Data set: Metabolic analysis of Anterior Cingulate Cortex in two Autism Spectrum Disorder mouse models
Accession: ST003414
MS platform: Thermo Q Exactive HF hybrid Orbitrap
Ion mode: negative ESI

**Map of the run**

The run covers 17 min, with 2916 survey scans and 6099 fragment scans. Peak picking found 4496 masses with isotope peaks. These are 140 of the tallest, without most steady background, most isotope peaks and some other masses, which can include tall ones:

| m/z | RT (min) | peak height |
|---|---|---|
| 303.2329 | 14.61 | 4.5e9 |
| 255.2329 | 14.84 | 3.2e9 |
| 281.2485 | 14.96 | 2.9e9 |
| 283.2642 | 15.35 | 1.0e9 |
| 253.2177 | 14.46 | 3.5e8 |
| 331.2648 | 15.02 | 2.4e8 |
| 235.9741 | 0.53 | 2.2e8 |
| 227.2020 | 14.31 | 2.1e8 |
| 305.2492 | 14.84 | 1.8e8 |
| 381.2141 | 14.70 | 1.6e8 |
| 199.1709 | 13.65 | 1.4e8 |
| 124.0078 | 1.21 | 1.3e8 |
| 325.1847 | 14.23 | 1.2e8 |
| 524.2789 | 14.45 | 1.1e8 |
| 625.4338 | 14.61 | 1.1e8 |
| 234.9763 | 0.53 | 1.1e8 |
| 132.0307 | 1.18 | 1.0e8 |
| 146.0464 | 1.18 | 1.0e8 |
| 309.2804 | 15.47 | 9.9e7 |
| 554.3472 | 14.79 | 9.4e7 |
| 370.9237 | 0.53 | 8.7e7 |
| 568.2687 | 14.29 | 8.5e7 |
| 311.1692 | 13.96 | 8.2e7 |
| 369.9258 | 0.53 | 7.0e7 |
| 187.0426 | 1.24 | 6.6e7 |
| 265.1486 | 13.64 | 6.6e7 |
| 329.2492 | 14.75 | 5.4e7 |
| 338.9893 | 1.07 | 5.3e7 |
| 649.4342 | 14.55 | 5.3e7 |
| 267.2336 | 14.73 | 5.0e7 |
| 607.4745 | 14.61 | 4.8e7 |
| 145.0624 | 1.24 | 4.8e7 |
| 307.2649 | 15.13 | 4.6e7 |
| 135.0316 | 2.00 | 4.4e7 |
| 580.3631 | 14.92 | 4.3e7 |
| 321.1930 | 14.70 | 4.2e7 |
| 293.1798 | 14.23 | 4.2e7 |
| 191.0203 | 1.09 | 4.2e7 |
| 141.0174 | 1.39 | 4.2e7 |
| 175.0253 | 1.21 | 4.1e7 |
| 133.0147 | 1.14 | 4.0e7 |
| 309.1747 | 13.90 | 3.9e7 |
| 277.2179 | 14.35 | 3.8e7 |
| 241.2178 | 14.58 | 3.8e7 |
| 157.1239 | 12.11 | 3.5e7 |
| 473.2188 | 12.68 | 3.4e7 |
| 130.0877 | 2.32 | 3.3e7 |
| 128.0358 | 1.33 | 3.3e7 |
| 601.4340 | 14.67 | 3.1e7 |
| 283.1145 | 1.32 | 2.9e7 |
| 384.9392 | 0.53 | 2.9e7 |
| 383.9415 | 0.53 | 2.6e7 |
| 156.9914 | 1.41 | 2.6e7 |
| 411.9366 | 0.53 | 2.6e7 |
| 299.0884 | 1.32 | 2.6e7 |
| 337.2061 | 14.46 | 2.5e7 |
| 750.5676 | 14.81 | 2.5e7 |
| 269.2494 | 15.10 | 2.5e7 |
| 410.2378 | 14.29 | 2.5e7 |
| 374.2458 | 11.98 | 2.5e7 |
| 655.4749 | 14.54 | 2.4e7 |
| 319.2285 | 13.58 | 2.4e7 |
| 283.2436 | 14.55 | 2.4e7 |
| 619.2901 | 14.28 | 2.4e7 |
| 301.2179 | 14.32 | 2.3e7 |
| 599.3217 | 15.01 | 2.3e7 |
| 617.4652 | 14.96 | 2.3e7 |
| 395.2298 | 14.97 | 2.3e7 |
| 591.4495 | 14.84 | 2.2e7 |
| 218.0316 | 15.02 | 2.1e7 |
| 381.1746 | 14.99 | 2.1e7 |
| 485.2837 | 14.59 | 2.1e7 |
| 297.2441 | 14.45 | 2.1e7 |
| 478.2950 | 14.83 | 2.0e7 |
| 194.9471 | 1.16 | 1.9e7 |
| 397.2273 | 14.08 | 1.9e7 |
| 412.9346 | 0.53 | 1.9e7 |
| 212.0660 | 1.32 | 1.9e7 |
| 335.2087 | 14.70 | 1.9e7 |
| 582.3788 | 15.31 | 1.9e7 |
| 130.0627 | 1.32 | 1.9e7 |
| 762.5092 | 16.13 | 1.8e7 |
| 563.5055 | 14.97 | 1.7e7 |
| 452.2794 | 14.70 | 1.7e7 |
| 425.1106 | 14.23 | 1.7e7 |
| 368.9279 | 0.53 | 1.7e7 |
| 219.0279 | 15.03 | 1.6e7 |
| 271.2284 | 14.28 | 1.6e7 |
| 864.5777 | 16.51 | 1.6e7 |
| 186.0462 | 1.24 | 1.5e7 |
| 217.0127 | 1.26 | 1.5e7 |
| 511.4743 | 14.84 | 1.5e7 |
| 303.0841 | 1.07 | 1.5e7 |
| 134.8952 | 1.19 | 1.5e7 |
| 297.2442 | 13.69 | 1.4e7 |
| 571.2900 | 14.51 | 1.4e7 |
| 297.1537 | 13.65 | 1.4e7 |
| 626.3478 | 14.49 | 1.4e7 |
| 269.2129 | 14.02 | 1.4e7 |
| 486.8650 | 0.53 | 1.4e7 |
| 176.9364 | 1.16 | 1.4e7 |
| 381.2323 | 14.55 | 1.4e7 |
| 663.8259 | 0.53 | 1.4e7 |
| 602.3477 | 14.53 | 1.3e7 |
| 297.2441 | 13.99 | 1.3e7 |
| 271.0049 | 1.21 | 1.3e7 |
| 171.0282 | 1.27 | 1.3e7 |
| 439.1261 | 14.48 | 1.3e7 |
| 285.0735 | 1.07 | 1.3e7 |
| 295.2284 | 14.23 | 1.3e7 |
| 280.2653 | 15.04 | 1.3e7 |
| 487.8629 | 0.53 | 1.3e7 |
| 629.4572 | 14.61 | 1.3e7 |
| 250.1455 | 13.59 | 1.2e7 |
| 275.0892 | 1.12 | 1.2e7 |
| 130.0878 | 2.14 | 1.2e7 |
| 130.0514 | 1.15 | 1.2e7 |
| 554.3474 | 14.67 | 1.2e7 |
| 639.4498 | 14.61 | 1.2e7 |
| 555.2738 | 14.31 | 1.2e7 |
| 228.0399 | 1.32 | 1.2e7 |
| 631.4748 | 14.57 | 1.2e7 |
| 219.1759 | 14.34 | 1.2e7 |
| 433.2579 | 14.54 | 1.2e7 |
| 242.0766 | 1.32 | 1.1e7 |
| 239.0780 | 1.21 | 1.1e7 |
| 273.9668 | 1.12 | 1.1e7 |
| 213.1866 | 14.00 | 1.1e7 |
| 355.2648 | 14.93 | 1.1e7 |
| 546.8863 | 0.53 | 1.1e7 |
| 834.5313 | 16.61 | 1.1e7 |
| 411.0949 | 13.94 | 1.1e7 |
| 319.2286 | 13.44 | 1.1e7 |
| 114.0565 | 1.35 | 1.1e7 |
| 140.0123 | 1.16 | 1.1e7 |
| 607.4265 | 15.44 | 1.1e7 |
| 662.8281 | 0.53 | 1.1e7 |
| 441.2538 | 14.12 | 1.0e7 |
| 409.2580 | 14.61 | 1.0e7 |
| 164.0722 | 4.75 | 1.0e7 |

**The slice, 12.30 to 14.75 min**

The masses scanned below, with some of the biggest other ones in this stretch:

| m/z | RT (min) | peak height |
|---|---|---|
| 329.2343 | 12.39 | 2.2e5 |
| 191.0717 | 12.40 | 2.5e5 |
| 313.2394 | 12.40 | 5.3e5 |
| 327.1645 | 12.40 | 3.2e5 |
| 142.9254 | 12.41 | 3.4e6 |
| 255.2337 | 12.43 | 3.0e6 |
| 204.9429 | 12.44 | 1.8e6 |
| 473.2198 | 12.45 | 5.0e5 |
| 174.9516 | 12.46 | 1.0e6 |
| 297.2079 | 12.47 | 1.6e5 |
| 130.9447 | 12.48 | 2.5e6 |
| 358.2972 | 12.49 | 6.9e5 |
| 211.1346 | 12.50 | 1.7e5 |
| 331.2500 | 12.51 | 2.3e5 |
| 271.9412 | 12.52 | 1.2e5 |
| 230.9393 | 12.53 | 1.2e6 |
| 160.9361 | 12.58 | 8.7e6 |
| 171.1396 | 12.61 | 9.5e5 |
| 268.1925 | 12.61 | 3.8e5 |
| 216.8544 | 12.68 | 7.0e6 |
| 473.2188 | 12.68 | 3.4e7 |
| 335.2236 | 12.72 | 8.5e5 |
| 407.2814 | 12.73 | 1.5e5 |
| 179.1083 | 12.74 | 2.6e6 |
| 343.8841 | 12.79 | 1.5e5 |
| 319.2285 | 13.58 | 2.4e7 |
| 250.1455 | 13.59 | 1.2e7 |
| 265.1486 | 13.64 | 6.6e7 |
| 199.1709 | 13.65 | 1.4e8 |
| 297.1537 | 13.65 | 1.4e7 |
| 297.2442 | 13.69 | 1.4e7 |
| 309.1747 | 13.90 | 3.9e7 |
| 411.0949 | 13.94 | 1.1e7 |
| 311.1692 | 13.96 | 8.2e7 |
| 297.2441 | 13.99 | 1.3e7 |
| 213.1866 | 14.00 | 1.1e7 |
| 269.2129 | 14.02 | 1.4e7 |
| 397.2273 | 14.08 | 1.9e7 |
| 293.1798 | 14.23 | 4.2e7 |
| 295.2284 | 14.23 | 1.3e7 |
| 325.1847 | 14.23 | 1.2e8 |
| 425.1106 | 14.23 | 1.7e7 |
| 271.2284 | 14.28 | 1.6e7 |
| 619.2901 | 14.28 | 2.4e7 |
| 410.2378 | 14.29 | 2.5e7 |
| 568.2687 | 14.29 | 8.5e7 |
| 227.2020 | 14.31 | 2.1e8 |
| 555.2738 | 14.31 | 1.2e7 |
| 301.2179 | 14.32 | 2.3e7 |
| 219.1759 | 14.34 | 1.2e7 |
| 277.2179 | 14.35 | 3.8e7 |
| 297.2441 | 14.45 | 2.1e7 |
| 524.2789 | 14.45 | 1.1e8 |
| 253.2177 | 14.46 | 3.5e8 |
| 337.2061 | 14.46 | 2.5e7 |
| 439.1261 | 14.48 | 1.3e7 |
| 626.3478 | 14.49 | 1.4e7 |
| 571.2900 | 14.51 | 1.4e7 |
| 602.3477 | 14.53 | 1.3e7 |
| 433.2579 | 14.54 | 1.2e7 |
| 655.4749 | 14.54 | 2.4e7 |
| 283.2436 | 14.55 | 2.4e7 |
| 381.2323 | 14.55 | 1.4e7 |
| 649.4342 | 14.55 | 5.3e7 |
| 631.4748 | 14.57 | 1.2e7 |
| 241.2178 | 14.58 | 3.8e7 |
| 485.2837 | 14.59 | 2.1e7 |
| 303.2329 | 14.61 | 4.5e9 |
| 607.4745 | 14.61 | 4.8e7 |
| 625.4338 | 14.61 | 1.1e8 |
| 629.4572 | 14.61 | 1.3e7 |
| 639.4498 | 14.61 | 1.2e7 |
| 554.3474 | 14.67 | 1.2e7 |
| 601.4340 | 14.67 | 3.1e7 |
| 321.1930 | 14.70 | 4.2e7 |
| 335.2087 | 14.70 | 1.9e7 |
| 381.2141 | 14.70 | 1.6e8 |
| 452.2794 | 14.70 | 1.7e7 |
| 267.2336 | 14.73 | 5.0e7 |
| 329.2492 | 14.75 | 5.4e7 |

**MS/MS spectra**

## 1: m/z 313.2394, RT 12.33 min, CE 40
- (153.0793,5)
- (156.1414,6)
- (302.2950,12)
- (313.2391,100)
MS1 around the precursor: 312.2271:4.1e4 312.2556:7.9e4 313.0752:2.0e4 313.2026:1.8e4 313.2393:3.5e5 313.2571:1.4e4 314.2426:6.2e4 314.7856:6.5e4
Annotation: Composition C18H33O4-; not identified further.

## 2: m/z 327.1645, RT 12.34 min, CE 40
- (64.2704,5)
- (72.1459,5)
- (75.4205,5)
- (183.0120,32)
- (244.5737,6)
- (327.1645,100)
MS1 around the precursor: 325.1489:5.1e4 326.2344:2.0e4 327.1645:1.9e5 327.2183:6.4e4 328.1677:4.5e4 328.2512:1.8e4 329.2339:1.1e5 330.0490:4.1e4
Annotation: C17H27O4S-; most likely C17H28O4S as [M-H]-. No structure assigned. Estimated probability 0.92. Class: Benzene and substituted derivatives. This scan alone may not settle the call.

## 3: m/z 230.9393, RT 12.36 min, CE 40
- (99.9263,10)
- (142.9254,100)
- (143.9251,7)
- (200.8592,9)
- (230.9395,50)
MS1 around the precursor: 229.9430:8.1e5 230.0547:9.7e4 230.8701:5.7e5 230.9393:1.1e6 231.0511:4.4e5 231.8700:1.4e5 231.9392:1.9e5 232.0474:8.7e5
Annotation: Reads as inorganic or metal-containing ion. Estimated probability 0.80.

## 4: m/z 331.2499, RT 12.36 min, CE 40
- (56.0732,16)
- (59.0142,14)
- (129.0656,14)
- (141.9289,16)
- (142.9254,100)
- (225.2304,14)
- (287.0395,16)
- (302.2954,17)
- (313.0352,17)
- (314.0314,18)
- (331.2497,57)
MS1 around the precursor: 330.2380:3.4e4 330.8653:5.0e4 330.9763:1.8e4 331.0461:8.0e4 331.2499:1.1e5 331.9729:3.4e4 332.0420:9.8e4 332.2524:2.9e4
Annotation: Best ion formula, uncertain: C18H35O5-. Another ion of the same compound would help confirm this. Much of the strong signal is not assigned to this ion. The spectrum may be mixed.

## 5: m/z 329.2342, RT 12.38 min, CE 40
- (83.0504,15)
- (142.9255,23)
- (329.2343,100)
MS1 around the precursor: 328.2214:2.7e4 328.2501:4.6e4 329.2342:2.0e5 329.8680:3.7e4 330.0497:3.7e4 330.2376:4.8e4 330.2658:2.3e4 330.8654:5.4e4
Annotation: Best ion formula, uncertain: C18H33O5-. This scan alone may not settle the call.

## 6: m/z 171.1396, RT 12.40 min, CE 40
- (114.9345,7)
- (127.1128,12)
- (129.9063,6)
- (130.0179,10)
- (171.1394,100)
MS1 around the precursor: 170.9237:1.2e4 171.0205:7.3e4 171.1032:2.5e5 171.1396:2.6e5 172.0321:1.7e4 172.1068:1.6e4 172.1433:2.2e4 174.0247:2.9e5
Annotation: Composition C10H19O2-; not identified further. The spectrum may be mixed.

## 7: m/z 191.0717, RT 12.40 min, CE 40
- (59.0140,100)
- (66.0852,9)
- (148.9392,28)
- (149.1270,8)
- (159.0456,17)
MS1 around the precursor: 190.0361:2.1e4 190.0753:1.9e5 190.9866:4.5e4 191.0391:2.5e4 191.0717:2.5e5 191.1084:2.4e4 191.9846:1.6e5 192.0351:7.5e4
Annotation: Losses from the precursor: CH4O to 159.0456. Ranked ion formulas (unconfirmed): C11H11O3- 0.82. If right, neutral C11H12O3, [M-H]-. Under C11H11O3-: assigned ions: 159.0456 C10H7O2-, 59.0140 C2H3O2-.

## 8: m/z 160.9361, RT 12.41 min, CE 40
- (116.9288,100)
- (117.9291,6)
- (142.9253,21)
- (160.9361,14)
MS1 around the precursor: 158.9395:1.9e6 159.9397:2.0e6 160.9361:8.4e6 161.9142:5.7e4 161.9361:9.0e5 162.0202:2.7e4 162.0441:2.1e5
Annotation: Reads as inorganic or metal-containing ion. Estimated probability 0.80.

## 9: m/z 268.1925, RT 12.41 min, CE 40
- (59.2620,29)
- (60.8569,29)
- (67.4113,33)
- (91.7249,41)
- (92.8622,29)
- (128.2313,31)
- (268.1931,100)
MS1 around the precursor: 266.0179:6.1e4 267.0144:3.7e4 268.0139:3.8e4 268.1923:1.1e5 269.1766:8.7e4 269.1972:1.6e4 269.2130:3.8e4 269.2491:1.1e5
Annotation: Best ion formula, uncertain: C15H26NO3-. This scan alone may not settle the call. Much of the strong signal is not assigned to this ion.

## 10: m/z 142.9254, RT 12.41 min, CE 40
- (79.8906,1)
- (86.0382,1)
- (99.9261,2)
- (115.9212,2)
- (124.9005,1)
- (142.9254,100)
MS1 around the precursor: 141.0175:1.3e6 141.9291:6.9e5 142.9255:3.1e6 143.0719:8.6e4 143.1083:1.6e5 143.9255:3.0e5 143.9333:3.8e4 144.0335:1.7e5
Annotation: Best ion formula, uncertain: C3BrN2-. This scan alone may not settle the call.

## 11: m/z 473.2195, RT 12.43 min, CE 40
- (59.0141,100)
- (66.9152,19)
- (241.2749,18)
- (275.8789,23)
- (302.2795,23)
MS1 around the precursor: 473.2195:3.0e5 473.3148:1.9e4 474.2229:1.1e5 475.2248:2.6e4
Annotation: Best ion formula, uncertain: C26H33O8-. Estimated probability 0.68.
Structure candidates for C24H30O6 [M+CH3COO]-, most likely first:
0.12 CC(=O)OCC(=O)C1(O)C(C)CC2C3CCC4=CC(=O)C=CC4(C)C3C(=O)CC21C
0.88 not listed

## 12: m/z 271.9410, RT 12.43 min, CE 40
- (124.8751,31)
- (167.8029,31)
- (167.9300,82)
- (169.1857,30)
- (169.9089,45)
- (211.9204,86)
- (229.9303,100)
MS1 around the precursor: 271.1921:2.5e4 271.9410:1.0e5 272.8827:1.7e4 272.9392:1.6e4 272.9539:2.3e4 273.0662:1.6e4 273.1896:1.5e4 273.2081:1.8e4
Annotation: Reads as inorganic or metal-containing ion. Estimated probability 0.80.

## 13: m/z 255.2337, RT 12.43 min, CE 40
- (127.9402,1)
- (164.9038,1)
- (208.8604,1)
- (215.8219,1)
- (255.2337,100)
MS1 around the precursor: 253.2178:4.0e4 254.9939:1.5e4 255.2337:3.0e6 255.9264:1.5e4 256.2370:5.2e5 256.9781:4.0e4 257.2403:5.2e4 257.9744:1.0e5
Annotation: Composition C16H31O2-; not identified further.

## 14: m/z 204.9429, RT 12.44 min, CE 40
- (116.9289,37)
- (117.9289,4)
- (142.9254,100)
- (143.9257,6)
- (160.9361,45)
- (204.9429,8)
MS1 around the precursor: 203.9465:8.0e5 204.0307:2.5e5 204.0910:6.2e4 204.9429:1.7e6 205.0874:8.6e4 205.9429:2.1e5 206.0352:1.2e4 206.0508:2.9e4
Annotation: Reads as inorganic or metal-containing ion. Estimated probability 0.80.

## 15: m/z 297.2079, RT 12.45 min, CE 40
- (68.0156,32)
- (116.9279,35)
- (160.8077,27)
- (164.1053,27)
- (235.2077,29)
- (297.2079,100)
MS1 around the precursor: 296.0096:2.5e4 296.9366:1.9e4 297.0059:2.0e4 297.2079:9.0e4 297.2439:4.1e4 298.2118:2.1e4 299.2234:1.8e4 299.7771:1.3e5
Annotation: Best ion formula, uncertain: C17H29O4-.

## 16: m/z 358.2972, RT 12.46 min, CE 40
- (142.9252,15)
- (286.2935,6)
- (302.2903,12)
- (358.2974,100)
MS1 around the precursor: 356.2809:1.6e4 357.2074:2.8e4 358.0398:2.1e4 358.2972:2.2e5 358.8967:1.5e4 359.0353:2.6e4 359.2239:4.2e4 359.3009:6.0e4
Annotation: Best ion formula, uncertain: C20H40NO4-.

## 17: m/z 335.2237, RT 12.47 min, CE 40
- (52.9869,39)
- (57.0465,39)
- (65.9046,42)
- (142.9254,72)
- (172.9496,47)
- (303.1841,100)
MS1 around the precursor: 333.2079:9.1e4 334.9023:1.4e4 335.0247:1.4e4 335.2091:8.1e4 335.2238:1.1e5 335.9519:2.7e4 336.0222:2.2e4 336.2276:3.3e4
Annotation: Best ion formula, uncertain: C20H31O4-. Much of the strong signal is not assigned to this ion. The spectrum may be mixed.

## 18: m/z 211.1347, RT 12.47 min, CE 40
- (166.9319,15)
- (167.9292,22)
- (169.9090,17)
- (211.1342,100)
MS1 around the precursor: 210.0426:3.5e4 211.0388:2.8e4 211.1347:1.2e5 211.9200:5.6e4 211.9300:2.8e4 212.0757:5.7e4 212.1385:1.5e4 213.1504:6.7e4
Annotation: Best ion formula, uncertain: C12H19O3-. This scan alone may not settle the call.

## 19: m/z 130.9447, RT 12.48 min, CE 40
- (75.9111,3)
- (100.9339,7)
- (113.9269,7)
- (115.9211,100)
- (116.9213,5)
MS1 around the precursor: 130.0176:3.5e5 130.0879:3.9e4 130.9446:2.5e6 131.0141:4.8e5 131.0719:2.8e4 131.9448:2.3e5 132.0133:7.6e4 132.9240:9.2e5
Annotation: Reads as inorganic or metal-containing ion. Estimated probability 0.80.

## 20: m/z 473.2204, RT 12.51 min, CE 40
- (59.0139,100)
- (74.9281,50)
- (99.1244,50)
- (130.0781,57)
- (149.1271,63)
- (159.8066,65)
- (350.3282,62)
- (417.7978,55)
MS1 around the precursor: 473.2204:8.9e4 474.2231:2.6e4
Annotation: Best ion formula, uncertain: C26H33O8-. This scan alone may not settle the call. Much of the strong signal is not assigned to this ion.

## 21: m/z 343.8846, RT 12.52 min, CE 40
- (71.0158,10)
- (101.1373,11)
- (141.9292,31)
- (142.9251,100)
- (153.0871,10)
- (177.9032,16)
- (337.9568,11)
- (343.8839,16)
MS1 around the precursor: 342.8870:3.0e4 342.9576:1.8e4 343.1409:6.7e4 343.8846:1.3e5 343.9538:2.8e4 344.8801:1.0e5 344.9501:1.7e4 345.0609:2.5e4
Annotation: Reads as inorganic or metal-containing ion. This scan alone may not settle the call. Estimated probability 0.78.

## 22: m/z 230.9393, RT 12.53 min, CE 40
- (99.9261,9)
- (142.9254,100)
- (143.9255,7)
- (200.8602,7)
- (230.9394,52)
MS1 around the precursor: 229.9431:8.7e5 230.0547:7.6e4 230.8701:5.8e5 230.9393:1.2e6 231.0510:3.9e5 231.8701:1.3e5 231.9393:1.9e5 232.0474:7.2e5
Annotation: Reads as inorganic or metal-containing ion. Estimated probability 0.80.

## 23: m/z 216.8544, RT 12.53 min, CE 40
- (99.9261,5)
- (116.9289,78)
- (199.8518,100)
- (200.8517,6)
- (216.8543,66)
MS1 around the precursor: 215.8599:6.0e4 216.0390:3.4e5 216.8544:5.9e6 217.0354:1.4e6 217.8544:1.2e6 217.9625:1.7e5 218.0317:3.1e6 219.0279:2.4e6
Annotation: Reads as inorganic or metal-containing ion. Estimated probability 0.80.

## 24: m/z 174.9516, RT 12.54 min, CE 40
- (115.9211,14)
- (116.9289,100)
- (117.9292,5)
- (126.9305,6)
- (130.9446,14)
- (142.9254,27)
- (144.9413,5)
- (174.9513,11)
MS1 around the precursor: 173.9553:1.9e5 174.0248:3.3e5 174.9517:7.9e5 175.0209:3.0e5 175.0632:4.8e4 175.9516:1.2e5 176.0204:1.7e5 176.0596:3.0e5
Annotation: Reads as inorganic or metal-containing ion. Estimated probability 0.80.

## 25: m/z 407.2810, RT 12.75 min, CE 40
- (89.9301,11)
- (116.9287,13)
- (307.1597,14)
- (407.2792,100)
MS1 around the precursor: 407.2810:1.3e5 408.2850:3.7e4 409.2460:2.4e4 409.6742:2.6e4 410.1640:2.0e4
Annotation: Best ion formula, uncertain: C24H39O5-.

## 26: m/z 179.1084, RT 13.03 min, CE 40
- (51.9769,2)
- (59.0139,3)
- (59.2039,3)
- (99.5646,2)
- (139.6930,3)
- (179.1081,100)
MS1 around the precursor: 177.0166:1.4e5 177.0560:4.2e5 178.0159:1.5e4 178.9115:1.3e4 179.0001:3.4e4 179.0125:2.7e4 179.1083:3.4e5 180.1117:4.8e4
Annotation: Best ion formula, uncertain: C11H15O2-. This scan alone may not settle the call.

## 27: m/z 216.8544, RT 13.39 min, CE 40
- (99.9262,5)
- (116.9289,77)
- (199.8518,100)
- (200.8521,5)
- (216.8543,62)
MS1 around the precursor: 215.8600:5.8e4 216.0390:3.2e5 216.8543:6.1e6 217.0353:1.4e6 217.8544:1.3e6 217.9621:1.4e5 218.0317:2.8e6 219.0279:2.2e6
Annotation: Reads as inorganic or metal-containing ion. Estimated probability 0.80.

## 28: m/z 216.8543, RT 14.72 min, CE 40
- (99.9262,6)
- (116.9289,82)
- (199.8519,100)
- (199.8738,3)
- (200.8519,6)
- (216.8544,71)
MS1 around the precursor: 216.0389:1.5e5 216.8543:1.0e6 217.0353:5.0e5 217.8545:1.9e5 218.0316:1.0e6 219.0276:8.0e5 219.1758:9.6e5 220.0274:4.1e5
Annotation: Reads as inorganic or metal-containing ion. Estimated probability 0.80.

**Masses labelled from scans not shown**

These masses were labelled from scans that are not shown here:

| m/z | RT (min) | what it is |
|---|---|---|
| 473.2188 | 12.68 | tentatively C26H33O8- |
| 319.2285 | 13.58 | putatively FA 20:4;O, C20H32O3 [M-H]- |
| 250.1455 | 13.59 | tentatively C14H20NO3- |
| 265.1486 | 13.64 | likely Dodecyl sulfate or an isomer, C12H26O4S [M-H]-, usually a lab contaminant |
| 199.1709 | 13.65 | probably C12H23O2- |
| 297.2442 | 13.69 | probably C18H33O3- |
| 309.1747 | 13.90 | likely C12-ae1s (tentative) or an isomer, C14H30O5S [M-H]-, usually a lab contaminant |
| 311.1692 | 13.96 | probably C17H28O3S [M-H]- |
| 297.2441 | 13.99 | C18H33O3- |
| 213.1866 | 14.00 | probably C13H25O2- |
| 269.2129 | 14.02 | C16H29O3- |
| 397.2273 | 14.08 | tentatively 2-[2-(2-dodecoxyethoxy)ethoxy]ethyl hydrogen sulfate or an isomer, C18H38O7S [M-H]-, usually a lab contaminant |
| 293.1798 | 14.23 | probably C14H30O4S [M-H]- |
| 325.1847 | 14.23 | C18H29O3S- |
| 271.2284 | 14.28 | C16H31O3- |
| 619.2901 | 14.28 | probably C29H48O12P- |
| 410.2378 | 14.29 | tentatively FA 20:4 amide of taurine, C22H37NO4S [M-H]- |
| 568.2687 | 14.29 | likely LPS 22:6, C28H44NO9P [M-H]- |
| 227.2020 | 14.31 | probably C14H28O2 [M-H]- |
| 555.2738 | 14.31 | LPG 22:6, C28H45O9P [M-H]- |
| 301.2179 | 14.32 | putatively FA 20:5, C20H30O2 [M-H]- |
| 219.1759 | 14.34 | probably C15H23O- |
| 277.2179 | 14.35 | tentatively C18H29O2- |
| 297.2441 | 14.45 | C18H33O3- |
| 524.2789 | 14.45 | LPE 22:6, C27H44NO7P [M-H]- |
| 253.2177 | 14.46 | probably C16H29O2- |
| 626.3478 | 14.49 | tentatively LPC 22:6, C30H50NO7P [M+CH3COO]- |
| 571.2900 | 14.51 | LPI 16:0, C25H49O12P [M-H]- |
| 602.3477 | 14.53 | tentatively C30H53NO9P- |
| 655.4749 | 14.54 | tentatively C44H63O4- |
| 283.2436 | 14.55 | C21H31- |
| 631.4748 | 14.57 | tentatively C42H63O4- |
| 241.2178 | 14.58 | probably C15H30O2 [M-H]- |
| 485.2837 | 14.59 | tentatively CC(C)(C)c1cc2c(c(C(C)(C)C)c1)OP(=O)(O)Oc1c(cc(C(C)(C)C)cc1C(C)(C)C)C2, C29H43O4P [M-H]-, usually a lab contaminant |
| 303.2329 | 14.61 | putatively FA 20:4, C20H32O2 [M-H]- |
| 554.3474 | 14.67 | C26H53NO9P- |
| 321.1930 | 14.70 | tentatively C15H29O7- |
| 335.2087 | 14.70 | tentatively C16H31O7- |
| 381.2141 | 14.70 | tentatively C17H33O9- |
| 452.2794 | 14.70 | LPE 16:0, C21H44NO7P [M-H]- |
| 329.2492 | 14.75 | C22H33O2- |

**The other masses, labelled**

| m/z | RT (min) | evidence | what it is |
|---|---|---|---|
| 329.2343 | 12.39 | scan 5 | tentatively C18H33O5- |
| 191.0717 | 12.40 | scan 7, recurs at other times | unlabelled (perhaps background, or a peak's tail) |
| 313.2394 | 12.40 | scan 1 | probably C18H33O4- |
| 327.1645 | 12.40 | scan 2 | probably C17H28O4S [M-H]- |
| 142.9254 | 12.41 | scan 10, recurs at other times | tentatively C3BrN2- (perhaps background, or a peak's tail) |
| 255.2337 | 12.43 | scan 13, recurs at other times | probably C16H31O2- (perhaps background, or a peak's tail) |
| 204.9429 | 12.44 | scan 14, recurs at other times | probably an inorganic or metal-containing ion (perhaps background, or a peak's tail) |
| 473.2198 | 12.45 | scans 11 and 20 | tentatively C26H33O8- |
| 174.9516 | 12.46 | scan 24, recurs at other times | probably an inorganic or metal-containing ion (perhaps background, or a peak's tail) |
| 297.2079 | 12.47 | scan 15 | tentatively C17H29O4- |
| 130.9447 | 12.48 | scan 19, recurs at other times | probably an inorganic or metal-containing ion (perhaps background, or a peak's tail) |
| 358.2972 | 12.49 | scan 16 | tentatively C20H40NO4- |
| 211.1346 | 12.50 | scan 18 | tentatively C12H19O3- |
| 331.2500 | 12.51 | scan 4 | tentatively C18H35O5- (the spectrum may be mixed) |
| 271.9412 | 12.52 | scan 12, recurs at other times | probably an inorganic or metal-containing ion (perhaps background, or a peak's tail) |
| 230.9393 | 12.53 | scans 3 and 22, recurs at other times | probably an inorganic or metal-containing ion (perhaps background, or a peak's tail) |
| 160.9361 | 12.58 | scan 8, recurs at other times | probably an inorganic or metal-containing ion (perhaps background, or a peak's tail) |
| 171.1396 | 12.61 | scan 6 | probably C10H19O2- (the spectrum may be mixed) |
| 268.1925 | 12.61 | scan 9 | tentatively C15H26NO3- (the spectrum may be mixed) |
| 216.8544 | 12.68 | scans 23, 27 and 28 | probably an inorganic or metal-containing ion |
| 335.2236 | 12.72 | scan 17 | tentatively C20H31O4- (the spectrum may be mixed) |
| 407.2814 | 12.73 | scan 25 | tentatively C24H39O5- |
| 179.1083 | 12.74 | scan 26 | tentatively C11H15O2- |
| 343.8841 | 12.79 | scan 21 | probably an inorganic or metal-containing ion |
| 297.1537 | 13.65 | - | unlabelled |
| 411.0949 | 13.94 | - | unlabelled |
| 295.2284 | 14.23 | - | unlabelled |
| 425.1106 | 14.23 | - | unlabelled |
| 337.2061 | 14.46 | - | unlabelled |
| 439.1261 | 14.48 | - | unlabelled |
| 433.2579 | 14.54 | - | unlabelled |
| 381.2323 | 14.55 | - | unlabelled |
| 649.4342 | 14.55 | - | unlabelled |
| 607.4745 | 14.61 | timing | probably [2M-H]- of the molecule that gives 303.2329 (putatively FA 20:4) |
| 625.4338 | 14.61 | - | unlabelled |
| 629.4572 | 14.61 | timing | probably [2M+Na-2H]- of the molecule that gives 303.2329 (putatively FA 20:4) |
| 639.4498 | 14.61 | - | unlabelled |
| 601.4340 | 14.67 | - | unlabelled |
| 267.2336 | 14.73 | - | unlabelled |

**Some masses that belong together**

- At 14.61 min, 3 masses probably come from one molecule, putatively FA 20:4 (C20H32O2): 303.2329 [M-H]-, 607.4745 [2M-H]- and 629.4572 [2M+Na-2H]-.